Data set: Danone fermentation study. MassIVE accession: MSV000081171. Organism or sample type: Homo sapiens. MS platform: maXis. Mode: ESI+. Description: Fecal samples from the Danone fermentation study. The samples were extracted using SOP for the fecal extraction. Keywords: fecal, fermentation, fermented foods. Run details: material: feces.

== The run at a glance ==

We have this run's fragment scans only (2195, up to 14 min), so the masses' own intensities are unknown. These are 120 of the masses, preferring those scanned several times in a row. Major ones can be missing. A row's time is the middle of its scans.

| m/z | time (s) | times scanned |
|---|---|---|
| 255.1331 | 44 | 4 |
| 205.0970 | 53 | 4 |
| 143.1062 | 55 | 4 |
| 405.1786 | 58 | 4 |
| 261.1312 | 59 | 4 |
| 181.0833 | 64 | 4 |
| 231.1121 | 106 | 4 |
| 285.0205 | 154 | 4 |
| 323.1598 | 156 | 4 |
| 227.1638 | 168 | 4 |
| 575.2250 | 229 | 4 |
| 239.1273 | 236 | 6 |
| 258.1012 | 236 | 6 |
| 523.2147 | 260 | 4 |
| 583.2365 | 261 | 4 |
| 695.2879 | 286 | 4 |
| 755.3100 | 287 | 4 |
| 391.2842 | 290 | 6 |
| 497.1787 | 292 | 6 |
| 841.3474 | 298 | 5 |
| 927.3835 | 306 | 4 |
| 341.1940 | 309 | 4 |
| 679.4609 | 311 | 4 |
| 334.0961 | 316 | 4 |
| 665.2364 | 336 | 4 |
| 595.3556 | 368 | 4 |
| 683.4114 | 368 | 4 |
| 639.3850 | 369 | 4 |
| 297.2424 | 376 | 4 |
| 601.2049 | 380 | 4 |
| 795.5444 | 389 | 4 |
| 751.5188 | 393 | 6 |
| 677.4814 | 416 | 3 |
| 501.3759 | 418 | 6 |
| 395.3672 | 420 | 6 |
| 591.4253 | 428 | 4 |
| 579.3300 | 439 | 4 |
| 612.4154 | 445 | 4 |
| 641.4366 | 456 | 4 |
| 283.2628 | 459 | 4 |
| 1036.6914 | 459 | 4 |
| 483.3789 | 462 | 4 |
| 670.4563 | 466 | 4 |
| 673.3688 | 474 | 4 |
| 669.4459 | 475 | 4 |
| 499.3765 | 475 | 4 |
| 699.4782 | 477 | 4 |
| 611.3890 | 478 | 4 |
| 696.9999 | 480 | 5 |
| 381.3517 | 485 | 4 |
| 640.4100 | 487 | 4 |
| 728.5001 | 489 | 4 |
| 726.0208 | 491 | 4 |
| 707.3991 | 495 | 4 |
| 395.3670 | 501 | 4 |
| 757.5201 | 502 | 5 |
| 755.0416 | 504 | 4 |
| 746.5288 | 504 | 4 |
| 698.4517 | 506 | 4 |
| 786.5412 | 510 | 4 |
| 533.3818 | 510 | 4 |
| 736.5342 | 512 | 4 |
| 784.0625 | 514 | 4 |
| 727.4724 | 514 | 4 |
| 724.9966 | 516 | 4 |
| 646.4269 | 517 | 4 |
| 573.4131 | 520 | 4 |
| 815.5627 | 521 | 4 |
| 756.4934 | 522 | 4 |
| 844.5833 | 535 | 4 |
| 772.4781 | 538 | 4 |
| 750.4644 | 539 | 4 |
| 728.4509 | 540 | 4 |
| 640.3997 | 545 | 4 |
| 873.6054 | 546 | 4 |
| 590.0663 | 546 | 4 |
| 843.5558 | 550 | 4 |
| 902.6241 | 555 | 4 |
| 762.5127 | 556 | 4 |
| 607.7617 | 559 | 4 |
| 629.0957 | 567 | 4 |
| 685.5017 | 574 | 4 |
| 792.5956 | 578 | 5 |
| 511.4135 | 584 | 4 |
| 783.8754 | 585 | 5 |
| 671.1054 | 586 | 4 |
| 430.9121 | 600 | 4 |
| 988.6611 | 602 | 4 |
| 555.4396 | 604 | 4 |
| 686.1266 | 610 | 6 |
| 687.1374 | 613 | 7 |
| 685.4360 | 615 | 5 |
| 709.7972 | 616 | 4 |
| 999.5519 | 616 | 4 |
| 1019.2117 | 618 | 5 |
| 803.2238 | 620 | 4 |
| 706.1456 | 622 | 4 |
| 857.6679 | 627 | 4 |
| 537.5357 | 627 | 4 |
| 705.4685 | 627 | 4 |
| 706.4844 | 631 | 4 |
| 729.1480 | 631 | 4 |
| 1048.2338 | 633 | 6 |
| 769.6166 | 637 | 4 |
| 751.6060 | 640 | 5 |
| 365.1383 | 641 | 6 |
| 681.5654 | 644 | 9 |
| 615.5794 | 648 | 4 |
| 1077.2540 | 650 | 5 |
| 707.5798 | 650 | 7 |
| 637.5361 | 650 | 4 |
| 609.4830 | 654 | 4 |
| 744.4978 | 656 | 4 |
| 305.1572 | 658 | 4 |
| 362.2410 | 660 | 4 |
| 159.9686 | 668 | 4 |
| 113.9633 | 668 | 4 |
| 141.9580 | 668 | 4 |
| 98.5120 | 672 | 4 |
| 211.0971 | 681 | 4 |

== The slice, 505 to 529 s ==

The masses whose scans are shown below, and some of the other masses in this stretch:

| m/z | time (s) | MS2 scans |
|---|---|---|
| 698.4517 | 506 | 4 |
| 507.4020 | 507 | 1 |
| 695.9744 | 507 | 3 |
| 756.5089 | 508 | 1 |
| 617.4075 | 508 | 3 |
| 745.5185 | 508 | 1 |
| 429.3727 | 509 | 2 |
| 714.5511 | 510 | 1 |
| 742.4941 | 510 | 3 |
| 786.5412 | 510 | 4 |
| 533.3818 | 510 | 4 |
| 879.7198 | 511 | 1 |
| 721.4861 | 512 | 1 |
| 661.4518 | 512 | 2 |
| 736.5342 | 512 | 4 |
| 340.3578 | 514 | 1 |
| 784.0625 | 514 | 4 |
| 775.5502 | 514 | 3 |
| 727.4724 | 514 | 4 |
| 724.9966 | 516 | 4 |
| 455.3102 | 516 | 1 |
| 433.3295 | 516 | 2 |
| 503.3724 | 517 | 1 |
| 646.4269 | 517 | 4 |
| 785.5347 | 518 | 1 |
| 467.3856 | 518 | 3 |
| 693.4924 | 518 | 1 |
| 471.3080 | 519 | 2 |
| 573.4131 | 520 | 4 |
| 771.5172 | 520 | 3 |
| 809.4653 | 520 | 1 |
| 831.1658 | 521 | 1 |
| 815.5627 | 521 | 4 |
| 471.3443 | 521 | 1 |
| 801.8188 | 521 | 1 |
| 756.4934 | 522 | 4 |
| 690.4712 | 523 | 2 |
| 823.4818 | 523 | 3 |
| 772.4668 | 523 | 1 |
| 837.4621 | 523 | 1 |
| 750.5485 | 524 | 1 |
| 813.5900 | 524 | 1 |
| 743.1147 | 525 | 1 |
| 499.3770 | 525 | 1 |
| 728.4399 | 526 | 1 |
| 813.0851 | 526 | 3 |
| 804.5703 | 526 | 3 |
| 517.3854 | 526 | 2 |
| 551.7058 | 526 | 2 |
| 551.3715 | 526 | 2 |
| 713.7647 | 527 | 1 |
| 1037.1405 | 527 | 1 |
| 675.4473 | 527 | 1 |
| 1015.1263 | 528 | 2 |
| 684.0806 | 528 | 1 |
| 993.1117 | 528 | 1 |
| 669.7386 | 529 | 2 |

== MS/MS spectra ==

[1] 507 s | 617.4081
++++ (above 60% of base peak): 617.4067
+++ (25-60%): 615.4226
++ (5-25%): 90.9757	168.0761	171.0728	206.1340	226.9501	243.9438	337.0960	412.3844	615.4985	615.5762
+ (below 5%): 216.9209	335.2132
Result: Ion formula probably C36H57O8+. A better scan would help confirm this.

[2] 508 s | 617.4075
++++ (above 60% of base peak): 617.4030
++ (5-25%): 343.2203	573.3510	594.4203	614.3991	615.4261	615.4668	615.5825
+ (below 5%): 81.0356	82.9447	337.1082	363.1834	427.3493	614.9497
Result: Ion formula probably C36H57O8+. A better scan would help confirm this.

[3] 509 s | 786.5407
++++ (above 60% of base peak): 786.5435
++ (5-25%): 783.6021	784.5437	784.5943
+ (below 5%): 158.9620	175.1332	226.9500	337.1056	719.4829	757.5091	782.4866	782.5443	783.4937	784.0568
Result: Ion formula probably C46H77NO7P+. A better scan would help confirm this.

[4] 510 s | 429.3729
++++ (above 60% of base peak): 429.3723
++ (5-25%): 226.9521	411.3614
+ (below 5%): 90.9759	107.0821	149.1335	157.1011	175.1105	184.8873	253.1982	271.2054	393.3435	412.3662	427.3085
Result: Ion formula probably C29H49O2+.

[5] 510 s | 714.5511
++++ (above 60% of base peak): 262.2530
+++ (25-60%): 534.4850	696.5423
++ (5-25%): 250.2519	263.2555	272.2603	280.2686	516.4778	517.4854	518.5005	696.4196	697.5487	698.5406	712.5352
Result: Tentatively the lipid HexCer 34:2;O3 (C40H75NO9, [M+H]+).
Fragment ions:
250.2519 C17H32N+
262.2530 C18H32N+
516.4778 C34H62NO2+
534.4850 C34H64NO3+
696.5423 C40H74NO8+ loss of H2O
697.5487 C40H75NO8+•

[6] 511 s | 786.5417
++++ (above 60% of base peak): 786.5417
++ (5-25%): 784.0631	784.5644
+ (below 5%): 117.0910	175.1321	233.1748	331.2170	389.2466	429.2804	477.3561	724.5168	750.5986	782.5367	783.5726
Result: Ion formula probably C46H77NO7P+. A better scan would help confirm this.

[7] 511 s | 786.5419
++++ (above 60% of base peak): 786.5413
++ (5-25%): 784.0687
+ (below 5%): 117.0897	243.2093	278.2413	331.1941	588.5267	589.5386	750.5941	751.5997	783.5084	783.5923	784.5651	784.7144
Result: Ion formula probably C46H77NO7P+. A better scan would help confirm this.

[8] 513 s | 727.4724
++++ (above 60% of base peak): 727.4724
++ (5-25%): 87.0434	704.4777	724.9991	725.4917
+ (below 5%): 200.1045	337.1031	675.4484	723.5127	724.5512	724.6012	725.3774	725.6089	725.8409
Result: By mass alone: 87.0434 C4H7O2+. No confident formula. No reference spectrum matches.

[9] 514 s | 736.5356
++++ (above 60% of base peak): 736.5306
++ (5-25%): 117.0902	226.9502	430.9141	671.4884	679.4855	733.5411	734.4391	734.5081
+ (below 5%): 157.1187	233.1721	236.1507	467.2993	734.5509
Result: Appears at about the same time as scan 5, and the two masses fit one molecule, C40H75NO9, as [M+H]+ there and [M+Na]+ here. The ion is then C40H75NNaO9+.

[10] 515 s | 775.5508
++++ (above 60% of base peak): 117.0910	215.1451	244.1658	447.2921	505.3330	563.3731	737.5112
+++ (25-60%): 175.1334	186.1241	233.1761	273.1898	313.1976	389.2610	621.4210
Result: By mass alone: 117.0910 C6H13O2+. No confident formula. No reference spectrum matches.

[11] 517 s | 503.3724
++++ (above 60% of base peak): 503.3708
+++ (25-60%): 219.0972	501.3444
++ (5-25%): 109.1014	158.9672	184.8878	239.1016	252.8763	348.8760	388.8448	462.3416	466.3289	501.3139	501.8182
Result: Ion formula probably C31H51O5+.

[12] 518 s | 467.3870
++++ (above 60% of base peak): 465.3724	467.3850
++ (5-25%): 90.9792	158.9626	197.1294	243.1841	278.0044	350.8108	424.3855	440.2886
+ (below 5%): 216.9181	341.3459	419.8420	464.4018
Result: Ion formula probably C30H52NaO2+. This ion alone may not settle the call.

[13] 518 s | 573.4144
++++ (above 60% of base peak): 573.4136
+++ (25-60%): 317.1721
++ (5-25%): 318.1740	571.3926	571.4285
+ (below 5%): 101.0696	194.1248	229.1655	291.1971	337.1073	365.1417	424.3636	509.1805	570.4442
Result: Ion formula probably C35H57O6+. A better scan would help confirm this.

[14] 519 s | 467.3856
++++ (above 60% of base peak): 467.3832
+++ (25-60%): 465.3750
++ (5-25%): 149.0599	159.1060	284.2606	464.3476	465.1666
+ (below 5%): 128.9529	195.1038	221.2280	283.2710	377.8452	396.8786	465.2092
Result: Ion formula probably C30H52NaO2+. A better scan would help confirm this.

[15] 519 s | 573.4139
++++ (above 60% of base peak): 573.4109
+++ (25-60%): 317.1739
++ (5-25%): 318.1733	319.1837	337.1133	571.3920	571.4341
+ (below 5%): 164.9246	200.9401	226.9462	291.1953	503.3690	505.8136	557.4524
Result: Ion formula probably C35H57O6+. A better scan would help confirm this.
Fragment ions:
317.1739 C19H25O4+
573.4109 precursor

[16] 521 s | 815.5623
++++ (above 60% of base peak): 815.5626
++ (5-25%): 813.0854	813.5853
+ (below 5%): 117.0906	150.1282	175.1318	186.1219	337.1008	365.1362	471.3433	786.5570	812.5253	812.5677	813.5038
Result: By mass alone: 150.1282 C10H16N+. No confident formula. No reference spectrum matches.

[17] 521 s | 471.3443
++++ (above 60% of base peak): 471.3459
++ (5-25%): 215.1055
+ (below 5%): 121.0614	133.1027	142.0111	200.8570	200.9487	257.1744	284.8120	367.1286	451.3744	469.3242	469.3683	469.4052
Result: Ion formula probably C28H48NaO4+. A better scan would help confirm this.

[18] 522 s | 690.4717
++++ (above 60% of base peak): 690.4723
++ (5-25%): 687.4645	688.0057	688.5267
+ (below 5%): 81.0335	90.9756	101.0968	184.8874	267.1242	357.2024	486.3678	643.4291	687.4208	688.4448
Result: By mass alone: 101.0968 C6H13O+, 81.0335 C5H5O+. No confident formula. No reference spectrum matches.

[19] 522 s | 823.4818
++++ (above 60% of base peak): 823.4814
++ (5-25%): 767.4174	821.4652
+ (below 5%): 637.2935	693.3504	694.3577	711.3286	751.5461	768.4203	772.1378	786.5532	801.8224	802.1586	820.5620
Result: Ion formula C42H72NaO14+; adduct and structure open. A better scan would help confirm this.

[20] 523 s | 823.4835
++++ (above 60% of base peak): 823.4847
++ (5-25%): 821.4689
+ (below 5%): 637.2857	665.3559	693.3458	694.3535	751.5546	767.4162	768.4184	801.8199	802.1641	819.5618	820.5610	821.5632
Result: Ion formula C42H72NaO14+; adduct and structure open. A better scan would help confirm this.

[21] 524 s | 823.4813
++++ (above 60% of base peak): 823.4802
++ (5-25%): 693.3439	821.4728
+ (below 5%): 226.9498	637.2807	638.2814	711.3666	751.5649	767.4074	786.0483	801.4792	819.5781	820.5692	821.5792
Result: Ion formula probably C42H72NaO14+.

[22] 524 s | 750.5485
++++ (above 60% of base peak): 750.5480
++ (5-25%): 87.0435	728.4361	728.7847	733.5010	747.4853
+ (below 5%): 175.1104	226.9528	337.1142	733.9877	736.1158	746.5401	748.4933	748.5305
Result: Ion formula probably C41H77NNaO9+. This ion alone may not settle the call.

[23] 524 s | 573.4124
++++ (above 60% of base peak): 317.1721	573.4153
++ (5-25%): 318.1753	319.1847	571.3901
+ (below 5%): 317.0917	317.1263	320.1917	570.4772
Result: Ion formula probably C33H58NaO6+. A better scan would help confirm this.
Fragment ions:
317.1721 C17H26NaO4+
573.4153 precursor

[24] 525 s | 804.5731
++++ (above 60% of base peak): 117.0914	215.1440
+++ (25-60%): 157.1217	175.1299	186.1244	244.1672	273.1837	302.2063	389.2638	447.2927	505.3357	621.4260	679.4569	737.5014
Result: By mass alone: 117.0914 C6H13O2+. No confident formula. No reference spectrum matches.

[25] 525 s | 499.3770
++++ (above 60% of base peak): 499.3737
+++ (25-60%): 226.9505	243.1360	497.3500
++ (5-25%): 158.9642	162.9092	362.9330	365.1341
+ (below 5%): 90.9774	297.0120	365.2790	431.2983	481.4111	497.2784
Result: Ion formula probably C30H52NaO4+. A better scan would help confirm this.

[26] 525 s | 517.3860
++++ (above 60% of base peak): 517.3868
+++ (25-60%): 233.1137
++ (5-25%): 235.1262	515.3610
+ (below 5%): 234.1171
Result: Ion formula probably C30H54NaO5+. This ion alone may not settle the call.
Fragment ions:
233.1137 C12H18NaO3+
517.3868 precursor

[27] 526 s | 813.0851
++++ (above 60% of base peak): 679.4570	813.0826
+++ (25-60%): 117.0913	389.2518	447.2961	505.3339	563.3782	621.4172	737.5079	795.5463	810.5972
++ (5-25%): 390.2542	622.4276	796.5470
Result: By mass alone: 117.0913 C6H13O2+. No confident formula. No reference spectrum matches.

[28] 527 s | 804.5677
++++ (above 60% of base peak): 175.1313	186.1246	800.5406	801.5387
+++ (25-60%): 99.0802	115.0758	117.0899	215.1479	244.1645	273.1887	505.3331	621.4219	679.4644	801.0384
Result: By mass alone: 115.0758 C6H11O2+. No confident formula. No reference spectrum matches.

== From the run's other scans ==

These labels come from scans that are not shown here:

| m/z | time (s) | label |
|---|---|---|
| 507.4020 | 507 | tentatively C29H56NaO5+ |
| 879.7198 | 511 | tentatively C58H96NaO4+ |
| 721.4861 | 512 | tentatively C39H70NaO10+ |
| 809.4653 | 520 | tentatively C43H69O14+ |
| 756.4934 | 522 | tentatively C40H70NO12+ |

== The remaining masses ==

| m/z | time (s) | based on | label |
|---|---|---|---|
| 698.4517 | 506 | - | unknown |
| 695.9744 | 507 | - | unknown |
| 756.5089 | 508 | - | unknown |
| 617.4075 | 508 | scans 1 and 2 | tentatively C36H57O8+ |
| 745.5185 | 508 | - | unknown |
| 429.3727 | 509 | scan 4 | tentatively C29H49O2+ |
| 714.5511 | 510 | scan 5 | tentatively HexCer 34:2;O3, C40H75NO9 [M+H]+ |
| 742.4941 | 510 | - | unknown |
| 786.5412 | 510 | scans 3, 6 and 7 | tentatively C46H77NO7P+ |
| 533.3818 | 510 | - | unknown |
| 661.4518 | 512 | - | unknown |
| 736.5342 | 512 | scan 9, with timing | probably [M+Na]+ of the molecule that gives 714.5511 (tentatively HexCer 34:2;O3) |
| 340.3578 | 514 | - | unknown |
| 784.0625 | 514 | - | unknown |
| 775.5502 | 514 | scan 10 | unknown |
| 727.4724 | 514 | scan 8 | unknown |
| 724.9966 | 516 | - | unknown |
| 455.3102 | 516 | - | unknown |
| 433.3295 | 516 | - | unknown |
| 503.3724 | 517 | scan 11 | tentatively C31H51O5+ |
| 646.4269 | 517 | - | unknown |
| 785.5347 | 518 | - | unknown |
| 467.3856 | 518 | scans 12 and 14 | tentatively C30H52NaO2+ |
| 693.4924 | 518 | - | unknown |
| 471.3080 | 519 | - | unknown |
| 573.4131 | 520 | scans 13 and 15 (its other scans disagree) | tentatively C35H57O6+ |
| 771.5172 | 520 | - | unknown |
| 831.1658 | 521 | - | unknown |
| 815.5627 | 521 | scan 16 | unknown |
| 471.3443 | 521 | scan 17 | tentatively C28H48NaO4+ |
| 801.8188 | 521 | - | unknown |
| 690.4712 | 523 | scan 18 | unknown |
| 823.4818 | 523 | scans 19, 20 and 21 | probably C42H72NaO14+ |
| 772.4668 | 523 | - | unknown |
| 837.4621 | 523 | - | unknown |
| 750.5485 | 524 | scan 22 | tentatively C41H77NNaO9+ |
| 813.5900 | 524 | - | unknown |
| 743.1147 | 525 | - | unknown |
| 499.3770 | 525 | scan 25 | tentatively C30H52NaO4+ |
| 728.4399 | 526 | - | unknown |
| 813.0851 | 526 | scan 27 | unknown |
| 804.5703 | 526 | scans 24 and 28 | unknown |
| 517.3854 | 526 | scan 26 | tentatively C30H54NaO5+ |
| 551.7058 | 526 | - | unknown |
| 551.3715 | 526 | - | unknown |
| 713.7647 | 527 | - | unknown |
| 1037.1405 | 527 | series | likely an ethoxylated polymer, in a series with steps of C2H4O |
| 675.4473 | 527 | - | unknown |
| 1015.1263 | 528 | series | likely an ethoxylated polymer, in a series with steps of C2H4O |
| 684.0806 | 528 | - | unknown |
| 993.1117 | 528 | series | likely an ethoxylated polymer, in a series with steps of C2H4O |
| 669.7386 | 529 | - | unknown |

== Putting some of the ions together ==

- At 510 s, 2 masses probably come from one molecule, tentatively HexCer 34:2;O3 (C40H75NO9): 714.5511 [M+H]+ and 736.5342 [M+Na]+.